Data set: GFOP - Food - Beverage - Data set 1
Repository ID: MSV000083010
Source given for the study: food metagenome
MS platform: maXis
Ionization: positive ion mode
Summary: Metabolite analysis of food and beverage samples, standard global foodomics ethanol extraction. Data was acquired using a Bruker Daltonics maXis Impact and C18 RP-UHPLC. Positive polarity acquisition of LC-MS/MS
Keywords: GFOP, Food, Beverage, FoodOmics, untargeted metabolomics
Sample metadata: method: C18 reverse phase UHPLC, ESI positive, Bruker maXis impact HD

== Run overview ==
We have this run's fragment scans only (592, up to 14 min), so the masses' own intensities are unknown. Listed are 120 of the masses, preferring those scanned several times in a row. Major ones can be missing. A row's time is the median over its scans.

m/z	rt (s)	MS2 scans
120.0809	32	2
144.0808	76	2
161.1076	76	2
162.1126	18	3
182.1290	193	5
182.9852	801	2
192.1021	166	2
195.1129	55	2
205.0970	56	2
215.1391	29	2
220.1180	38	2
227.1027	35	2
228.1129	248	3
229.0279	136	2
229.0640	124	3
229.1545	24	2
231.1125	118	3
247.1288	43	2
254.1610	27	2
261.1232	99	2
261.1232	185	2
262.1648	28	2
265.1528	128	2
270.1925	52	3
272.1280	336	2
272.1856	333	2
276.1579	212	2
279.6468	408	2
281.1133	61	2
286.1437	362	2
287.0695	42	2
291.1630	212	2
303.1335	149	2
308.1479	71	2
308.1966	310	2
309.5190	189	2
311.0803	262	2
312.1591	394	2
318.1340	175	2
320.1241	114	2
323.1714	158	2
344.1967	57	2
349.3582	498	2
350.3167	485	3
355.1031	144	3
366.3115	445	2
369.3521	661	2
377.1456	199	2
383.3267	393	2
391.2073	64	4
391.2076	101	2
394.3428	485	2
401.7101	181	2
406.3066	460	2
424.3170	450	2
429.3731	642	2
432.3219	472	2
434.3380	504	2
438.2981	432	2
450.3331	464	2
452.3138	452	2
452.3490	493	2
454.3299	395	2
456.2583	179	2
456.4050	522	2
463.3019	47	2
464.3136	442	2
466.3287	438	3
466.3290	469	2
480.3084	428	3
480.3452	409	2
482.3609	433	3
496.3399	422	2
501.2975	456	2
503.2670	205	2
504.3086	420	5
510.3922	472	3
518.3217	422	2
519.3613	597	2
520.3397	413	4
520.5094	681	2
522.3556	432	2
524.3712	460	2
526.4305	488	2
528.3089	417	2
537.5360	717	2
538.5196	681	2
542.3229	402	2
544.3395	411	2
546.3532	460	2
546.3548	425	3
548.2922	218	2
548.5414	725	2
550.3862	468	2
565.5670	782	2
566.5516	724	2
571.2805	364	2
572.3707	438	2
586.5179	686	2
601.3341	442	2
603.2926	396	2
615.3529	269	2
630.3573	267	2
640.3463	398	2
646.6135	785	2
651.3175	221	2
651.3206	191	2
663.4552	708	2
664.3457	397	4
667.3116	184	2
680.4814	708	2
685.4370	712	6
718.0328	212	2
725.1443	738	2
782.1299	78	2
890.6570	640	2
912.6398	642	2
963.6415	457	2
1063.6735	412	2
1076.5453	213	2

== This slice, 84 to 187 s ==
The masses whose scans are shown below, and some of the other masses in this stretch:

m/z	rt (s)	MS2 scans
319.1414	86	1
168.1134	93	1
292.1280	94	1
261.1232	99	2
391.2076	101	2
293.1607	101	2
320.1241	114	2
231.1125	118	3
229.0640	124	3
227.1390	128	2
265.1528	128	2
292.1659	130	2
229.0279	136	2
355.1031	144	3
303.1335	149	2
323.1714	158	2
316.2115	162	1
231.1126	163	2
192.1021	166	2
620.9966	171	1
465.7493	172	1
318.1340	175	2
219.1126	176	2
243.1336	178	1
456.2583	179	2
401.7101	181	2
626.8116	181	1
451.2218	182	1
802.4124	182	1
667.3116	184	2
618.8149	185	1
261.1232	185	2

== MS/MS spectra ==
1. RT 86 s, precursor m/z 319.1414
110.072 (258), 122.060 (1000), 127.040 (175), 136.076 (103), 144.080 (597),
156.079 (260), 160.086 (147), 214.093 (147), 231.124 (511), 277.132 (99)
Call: C15H19N4O4+; most likely C15H18N4O4 as [M+H]+. No structure assigned. (p = 0.84).
Candidates for C15H18N4O4 [M+H]+, with the chance of each:
- 0.17 CC(=O)c1cccn1CCC(=O)NC(Cc1cnc[nH]1)C(=O)O (in silico)
- 0.83 other
Peaks:
- 110.072: C5H8N3+
- 122.060: C7H8NO+
- 127.040: C6H7O3+
- 136.076: C8H10NO+
- 144.080: C10H10N+
- 231.124: C12H15N4O+ loss of C3H4O3

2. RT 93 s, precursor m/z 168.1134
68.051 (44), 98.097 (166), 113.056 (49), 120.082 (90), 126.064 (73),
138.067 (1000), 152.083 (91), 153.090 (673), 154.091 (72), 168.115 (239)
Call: C8H14N3O+; most likely C8H13N3O as [M+H]+. No structure assigned. (p = 0.99).
Peaks:
- 98.097: C6H12N+ loss of C2H2N2O
- 138.067: C6H8N3O+ loss of C2H6
- 153.090: C7H11N3O+•
- 168.115: C8H14N3O+ precursor

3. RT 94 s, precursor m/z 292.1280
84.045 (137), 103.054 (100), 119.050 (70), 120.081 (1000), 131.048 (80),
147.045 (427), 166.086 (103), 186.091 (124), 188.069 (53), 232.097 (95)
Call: Best ion formula, uncertain: C14H18N3O4+. This scan alone may not settle the call. (p = 0.75).
Candidates for C14H17N3O4 [M+H]+, with the chance of each:
- 0.27 NC(CO)C(=O)NC(Cc1c[nH]c2ccccc12)C(=O)O
- 0.73 other
Peaks:
- 84.045: C4H6NO+
- 103.054: C8H7+
- 119.050: C8H7O+
- 120.081: C8H10N+
- 131.048: C9H7O+
- 147.045: C9H7O2+
- 166.086: C9H12NO2+
- 186.091: C12H12NO+
- 232.097: C13H14NO3+ loss of CH4N2O

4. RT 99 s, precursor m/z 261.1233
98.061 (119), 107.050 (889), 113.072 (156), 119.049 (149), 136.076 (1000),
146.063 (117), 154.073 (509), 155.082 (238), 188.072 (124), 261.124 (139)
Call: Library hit: cyclo(tyrosyl-prolyl); C14H16N2O3; [M+H]+; N1=C(O)C2CCCN2C(=O)C1Cc1ccc(O)cc1.
Peaks:
- 98.061: C5H8NO+
- 107.050: C7H7O+ hydroxybenzyl
- 113.072: C5H9N2O+
- 119.049: C8H7O+
- 136.076: C8H10NO+ tyrosine immonium
- 154.073: C7H10N2O2+•
- 155.082: C7H11N2O2+ (piece *C1N=C(O)C2CCCN2C1=O)
- 261.124: C14H17N2O3+ precursor

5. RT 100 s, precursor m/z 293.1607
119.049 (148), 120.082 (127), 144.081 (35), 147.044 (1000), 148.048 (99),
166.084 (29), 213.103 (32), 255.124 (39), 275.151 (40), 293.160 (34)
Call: C14H21N4O3+; most likely C14H20N4O3 as [M+H]+. No structure assigned. (p = 0.94).
Candidates for C14H20N4O3 [M+H]+, with the chance of each:
- 0.25 N=C(N)NCC(O)CCNC(=O)C=Cc1ccc(O)cc1
- 0.04 NC(N)=NCCC(O)CNC(=O)C=Cc1ccc(O)cc1
- 0.71 other
Peaks:
- 119.049: C8H7O+
- 147.044: C9H7O2+
- 275.151: C14H19N4O2+ loss of H2O
- 293.160: C14H21N4O3+ precursor

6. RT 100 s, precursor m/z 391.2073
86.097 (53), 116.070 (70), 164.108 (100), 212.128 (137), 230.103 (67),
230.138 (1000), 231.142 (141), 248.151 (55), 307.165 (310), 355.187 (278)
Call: C17H31N2O8+; most likely C17H30N2O8 as [M+H]+. No structure assigned. (p = 0.92). Class: Carboxylic acids and derivatives.
Candidates for C17H30N2O8 [M+H]+, with the chance of each:
- 0.17 CC(C)CC(NCC(=O)C(O)C(O)C(O)CO)C(=O)N1CCCC1C(=O)O (in silico)
- 0.03 CCC(C)C(NCC(=O)C(O)C(O)C(O)CO)C(=O)N1CCCC1C(=O)O (in silico)
- 0.80 other
Peaks:
- 86.097: C5H12N+
- 116.070: C5H10NO2+
- 164.108: C10H14NO+
- 212.128: C11H18NO3+
- 230.103: C10H16NO5+
- 230.138: C11H20NO4+
- 307.165: C16H23N2O4+
- 355.187: C17H27N2O6+ loss of 2 H2O

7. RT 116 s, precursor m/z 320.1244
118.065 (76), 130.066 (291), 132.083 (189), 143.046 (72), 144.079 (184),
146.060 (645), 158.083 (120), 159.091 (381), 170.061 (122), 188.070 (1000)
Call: [M+H]+ of C15H17N3O5; a weak lead is aspartyltryptophan, NC(CC(=O)O)C(=O)NC(Cc1c[nH]c2ccccc12)C(=O)O or something close to it. (p = 0.62). Class: Carboxylic acids and derivatives.
Peaks:
- 118.065: C8H8N+
- 130.066: C9H8N+
- 146.060: C9H8NO+
- 158.083: C10H10N2+•
- 159.091: C10H11N2+
- 188.070: C11H10NO2+

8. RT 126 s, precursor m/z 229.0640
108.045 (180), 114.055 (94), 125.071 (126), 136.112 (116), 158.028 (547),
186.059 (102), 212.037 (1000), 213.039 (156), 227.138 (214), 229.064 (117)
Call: C9H13N2O3S+; most likely C9H12N2O3S as [M+H]+. No structure assigned. (p = 0.89).
Peaks:
- 108.045: C6H6NO+
- 114.055: C5H8NO2+
- 125.071: C6H9N2O+
- 158.028: C6H8NO2S+ loss of C3H5NO
- 186.059: C8H12NO2S+ loss of HNCO
- 212.037: C9H10NO3S+ loss of NH3
- 229.064: C9H13N2O3S+ precursor

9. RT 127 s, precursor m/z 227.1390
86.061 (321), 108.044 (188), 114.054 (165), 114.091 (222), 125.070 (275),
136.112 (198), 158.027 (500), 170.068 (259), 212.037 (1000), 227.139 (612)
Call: Composition C11H19N2O3+; not identified further. This scan alone may not settle the call.

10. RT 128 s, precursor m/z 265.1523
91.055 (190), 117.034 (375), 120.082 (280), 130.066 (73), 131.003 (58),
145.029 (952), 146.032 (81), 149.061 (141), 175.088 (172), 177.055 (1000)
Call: No confident formula. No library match.

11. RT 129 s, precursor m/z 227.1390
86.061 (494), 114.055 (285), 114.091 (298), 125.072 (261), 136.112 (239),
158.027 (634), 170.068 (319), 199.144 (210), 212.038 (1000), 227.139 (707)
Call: Composition C11H19N2O3+; not identified further. This scan alone may not settle the call. (p = 0.98).
Peaks:
- 86.061: C4H8NO+
- 114.055: C5H8NO2+
- 114.091: C6H12NO+
- 136.112: C9H14N+ loss of C2H5NO3
- 170.068: C7H10N2O3+•
- 199.144: C10H19N2O2+ loss of CO
- 227.139: C11H19N2O3+ precursor

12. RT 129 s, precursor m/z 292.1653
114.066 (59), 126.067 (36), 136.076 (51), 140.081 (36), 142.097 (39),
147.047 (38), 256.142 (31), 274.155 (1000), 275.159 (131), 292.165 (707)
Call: Precursor loses H2O to 274.155. Ranked ion formulas (unconfirmed): C15H22N3O3+ 0.93. Top candidate: [M+H]+ of C15H21N3O3. Under C15H22N3O3+: fragment formulas: 274.155 C15H20N3O2+, 136.076 C8H10NO+, 114.066 C4H8N3O+. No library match.

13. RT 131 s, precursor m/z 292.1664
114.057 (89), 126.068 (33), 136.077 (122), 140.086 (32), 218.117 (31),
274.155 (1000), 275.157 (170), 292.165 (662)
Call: Ranked ion formulas (unconfirmed): C15H22N3O3+ 0.51. Top candidate: [M+H]+ of C15H21N3O3. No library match.

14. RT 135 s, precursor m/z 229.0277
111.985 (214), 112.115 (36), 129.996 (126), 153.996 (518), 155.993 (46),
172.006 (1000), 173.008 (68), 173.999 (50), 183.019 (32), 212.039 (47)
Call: C8H9N2O4S+; most likely C8H8N2O4S as [M+H]+. No structure assigned. (p = 0.97).
Candidates for C8H8N2O4S [M+H]+, with the chance of each:
- 0.15 CC(=O)c1nc(C(=O)NCC(=O)O)cs1 (in silico)
- 0.85 other
Peaks:
- 111.985: C4H2NOS+
- 129.996: C4H4NO2S+ loss of C4H5NO2
- 153.996: C6H4NO2S+ loss of C2H5NO2
- 172.006: C6H6NO3S+ loss of C2H3NO

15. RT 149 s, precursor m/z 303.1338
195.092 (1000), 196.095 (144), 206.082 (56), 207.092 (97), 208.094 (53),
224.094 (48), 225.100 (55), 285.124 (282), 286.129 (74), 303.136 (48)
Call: [M+H]+ of C16H18N2O4; best candidate, uncertain: Aspergillspin B, OCC(O)C(O)CC(O)c1nccc2c1[nH]c1ccccc12. (p = 0.63).
Candidates for C16H18N2O4 [M+H]+, with the chance of each:
- 0.63 Aspergillspin B, OCC(O)C(O)CC(O)c1nccc2c1[nH]c1ccccc12
- 0.37 other
Peaks:
- 195.092: C13H11N2+
- 207.092: C14H11N2+
- 285.124: C16H17N2O3+ loss of H2O
- 303.136: C16H19N2O4+ precursor

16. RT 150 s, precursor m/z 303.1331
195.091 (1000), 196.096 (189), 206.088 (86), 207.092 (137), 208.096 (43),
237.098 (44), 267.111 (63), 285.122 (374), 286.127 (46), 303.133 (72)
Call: Best ion formula, uncertain: C16H19N2O4+. Another ion of the same compound would help confirm this. (p = 0.55).
Peaks:
- 195.091: C13H11N2+
- 207.092: C14H11N2+
- 303.133: C16H19N2O4+ precursor

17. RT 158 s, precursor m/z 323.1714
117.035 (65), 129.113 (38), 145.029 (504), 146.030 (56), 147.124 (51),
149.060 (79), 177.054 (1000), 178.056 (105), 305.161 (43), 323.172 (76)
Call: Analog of Feruloyl agmatine (COc1cc(C=CC(=O)NCCCCN=C(N)N)ccc1O); mass difference +15.9949, +O. So [M+H]+ of C15H22N4O4. Most simply an extra oxygen (hydroxylated or oxidized form), position undetermined. The scaffold is a hypothesis.
Peaks:
- 145.029: C9H5O2+
- 147.124: C5H15N4O+
- 149.060: C9H9O2+
- 177.054: C10H9O3+
- 323.172: C15H23N4O4+ precursor

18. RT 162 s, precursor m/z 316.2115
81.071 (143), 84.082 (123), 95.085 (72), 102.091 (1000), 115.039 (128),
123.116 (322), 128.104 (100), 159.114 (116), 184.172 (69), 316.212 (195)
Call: C16H30NO5+; most likely C16H29NO5 as [M+H]+. No structure assigned. This scan alone may not settle the call. (p = 0.80).
Candidates for C16H29NO5 [M+H]+, with the chance of each:
- 0.15 COC(=O)CCC(=O)OCCN1C(C)(C)CC(O)CC1(C)C
- 0.04 COC(=O)CCC(=O)OC1CC(C)(C)N(CCO)C(C)(C)C1 (in silico)
- 0.81 other
Peaks:
- 95.085: C7H11+
- 102.091: C5H12NO+
- 115.039: C5H7O3+
- 123.116: C9H15+
- 316.212: C16H30NO5+ precursor

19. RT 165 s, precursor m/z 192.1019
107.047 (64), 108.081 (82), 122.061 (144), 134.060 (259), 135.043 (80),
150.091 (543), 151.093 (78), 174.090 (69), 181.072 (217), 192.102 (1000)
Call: Composition C11H14NO2+; not identified further. This scan alone may not settle the call. (p = 0.98).
Peaks:
- 108.081: C7H10N+ loss of C4H4O2
- 134.060: C8H8NO+ loss of C3H6O
- 135.043: C8H7O2+ loss of C3H7N
- 150.091: C9H12NO+ loss of C2H2O
- 192.102: C11H14NO2+ precursor

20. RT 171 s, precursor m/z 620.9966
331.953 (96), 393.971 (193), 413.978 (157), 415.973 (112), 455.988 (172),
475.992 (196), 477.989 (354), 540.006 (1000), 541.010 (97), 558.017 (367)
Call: Reads as inorganic or metal-containing ion. (p = 0.80)

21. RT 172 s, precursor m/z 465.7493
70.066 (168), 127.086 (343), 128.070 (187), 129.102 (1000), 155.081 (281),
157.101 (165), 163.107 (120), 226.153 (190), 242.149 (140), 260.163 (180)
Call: By mass alone: 157.101 C12H13+, 129.102 C6H13N2O+. No confident formula. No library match.

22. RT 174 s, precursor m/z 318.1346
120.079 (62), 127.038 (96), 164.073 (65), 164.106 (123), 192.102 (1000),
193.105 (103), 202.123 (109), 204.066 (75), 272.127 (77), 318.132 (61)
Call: C17H20NO5+; most likely C17H19NO5 as [M+H]+. No structure assigned. This scan alone may not settle the call. (p = 0.78).
Peaks:
- 164.106: C10H14NO+
- 192.102: C11H14NO2+
- 202.123: C13H16NO+
- 204.066: C11H10NO3+
- 318.132: C17H20NO5+ precursor

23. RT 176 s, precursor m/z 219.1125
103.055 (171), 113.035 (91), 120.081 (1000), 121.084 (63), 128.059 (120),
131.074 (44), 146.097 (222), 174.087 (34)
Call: C12H15N2O2+; most likely C12H14N2O2 as [M+H]+. No structure assigned. (p = 0.99).
Candidates for C12H14N2O2 [M+H]+, with the chance of each:
- 0.45 Cyclo(L-Phe-Ala), CC1NC(=O)C(Cc2ccccc2)NC1=O
- 0.55 other
Peaks:
- 103.055: C8H7+
- 113.035: C4H5N2O2+
- 120.081: C8H10N+ loss of C4H5NO2
- 146.097: C10H12N+ loss of C2H3NO2

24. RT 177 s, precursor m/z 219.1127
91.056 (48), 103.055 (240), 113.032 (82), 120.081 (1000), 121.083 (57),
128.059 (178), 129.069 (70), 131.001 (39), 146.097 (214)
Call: Best ion formula, uncertain: C12H15N2O2+. This spectrum alone may not be enough to confirm it. (p = 0.68).
Candidates for C12H14N2O2 [M+H]+, with the chance of each:
- 0.16 Cyclo(L-Phe-Ala), CC1NC(=O)C(Cc2ccccc2)NC1=O
- 0.84 other
Peaks:
- 103.055: C8H7+
- 120.081: C8H10N+ loss of C4H5NO2
- 129.069: C10H9+ loss of C2H6N2O2
- 146.097: C10H12N+ loss of C2H3NO2

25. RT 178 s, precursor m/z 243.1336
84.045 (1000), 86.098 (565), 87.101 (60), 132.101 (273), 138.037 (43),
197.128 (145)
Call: Composition C11H19N2O4+; not identified further. (p = 1.00).
Peaks:
- 84.045: C4H6NO+
- 132.101: C6H14NO2+
- 197.128: C10H17N2O2+ loss of CH2O2

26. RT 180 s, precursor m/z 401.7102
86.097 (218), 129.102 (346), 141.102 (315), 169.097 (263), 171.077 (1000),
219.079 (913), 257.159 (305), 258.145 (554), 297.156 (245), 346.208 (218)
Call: By mass alone: 171.077 C7H11N2O3+, 169.097 C8H13N2O2+, 141.102 C7H13N2O+, 129.102 C6H13N2O+, 86.097 C5H12N+. No confident formula. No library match.

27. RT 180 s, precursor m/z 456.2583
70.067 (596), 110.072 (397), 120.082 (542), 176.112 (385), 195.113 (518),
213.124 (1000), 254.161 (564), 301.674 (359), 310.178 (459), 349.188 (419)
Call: No confident formula. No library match.

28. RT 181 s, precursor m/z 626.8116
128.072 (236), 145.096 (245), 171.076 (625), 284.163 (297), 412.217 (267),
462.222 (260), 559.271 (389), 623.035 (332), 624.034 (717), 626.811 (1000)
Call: By mass alone: 171.076 C7H11N2O3+. No confident formula. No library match.

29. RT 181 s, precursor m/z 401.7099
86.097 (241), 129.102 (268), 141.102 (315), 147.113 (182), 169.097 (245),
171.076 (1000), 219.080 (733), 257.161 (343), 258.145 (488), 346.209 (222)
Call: By mass alone: 171.076 C7H11N2O3+, 169.097 C8H13N2O2+, 147.113 C6H15N2O2+, 141.102 C7H13N2O+, 129.102 C6H13N2O+. No confident formula. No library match.

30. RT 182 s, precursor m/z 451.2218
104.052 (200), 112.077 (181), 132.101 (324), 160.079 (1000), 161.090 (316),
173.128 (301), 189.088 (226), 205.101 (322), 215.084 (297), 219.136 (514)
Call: C18H35N4O7S+; most likely C18H34N4O7S as [M+H]+. No structure assigned. (p = 0.94).
Candidates for C18H34N4O7S [M+H]+, with the chance of each:
- 0.12 CSCCC(N)C(=O)NC(C(=O)NC(CO)C(=O)NC(CC(C)C)C(=O)O)C(C)O (in silico)
- 0.06 CCC(C)C(NC(=O)C(CO)NC(=O)C(NC(=O)C(N)CCSC)C(C)O)C(=O)O (in silico)
- 0.82 other
Peaks:
- 112.077: C6H10NO+
- 132.101: C6H14NO2+
- 160.079: C7H14NOS+
- 173.128: C8H17N2O2+
- 189.088: C7H13N2O4+
- 215.084: C9H15N2O2S+
- 219.136: C12H17N3O+•

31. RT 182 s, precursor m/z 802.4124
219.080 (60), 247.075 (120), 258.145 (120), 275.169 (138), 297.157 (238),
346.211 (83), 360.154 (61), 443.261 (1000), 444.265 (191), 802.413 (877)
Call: [M+H]+ of C34H59N9O11S; a weak lead is CCC(C)C(NC(=O)C(CCSC)NC(=O)C(N)CC(=O)O)C(=O)N1CCCC1C(=O)NC(C)C(=O)NC(CCC(N)=O)C(=O)NC(CCCCN)C(=O)O or something close to it. (p = 0.53).
Peaks:
- 275.169: C14H27O3S+
- 346.211: C15H24N9O+
- 802.413: C34H60N9O11S+ precursor

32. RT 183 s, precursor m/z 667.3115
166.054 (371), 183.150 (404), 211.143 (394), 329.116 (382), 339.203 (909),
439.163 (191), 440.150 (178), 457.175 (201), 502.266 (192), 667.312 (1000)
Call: No confident formula. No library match.

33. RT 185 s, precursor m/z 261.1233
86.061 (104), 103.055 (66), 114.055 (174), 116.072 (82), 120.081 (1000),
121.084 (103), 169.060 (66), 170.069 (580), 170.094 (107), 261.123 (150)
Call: Tentative: cyclo(Phe-4-Hyp) (C14H16N2O3, [M+H]+), O=C1NC(Cc2ccccc2)C(=O)N2CC(O)CC12, or a close isomer.
Peaks:
- 103.055: C8H7+
- 114.055: C5H8NO2+
- 120.081: C8H10N+
- 170.069: C7H10N2O3+•
- 261.123: C14H17N2O3+ precursor

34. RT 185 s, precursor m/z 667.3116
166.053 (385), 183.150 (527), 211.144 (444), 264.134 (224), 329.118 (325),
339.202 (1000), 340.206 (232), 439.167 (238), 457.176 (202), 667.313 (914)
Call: No confident formula. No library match.

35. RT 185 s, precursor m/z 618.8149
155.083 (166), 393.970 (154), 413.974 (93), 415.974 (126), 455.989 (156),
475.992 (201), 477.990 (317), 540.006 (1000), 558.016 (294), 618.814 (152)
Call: Reads as inorganic or metal-containing ion. (p = 0.80)

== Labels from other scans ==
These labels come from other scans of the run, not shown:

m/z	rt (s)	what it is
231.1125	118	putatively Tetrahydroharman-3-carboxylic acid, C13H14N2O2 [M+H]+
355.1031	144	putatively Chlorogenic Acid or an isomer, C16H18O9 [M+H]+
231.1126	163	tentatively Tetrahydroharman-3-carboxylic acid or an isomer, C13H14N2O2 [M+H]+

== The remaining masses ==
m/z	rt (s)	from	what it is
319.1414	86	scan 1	probably C15H18N4O4 [M+H]+
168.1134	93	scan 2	probably C8H13N3O [M+H]+
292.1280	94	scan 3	tentatively C14H18N3O4+
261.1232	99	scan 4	putatively cyclo(tyrosyl-prolyl), C14H16N2O3 [M+H]+
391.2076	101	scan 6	probably C17H30N2O8 [M+H]+
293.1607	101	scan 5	probably C14H20N4O3 [M+H]+
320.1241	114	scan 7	tentatively aspartyltryptophan or an isomer, C15H17N3O5 [M+H]+
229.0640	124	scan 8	probably C9H12N2O3S [M+H]+
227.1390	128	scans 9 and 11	probably C11H19N2O3+
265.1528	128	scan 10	unlabelled
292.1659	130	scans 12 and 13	unlabelled
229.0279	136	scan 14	probably C8H8N2O4S [M+H]+
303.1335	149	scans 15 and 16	tentatively Aspergillspin B, C16H18N2O4 [M+H]+
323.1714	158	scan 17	probably C15H22N4O4 [M+H]+
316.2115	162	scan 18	probably C16H29NO5 [M+H]+
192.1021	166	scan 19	probably C11H14NO2+
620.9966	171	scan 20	probably an inorganic or metal-containing ion
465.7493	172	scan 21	unlabelled
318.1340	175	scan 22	probably C17H19NO5 [M+H]+
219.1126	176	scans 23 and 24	probably C12H14N2O2 [M+H]+
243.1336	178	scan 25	C11H19N2O4+
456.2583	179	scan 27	unlabelled
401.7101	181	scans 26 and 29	unlabelled
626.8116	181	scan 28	unlabelled
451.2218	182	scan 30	probably C18H34N4O7S [M+H]+
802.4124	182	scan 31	tentatively CCC(C)C(NC(=O)C(CCSC)NC(=O)C(N)CC(=O)O)C(=O)N1CCCC1C(=O)NC(C)C(=O)NC(CCC(N)=O)C(=O)NC(CCCCN)C(=O)O or an isomer, C34H59N9O11S [M+H]+
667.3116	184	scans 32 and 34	unlabelled
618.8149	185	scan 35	probably an inorganic or metal-containing ion
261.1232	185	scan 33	tentatively cyclo(Phe-4-Hyp) or an isomer, C14H16N2O3 [M+H]+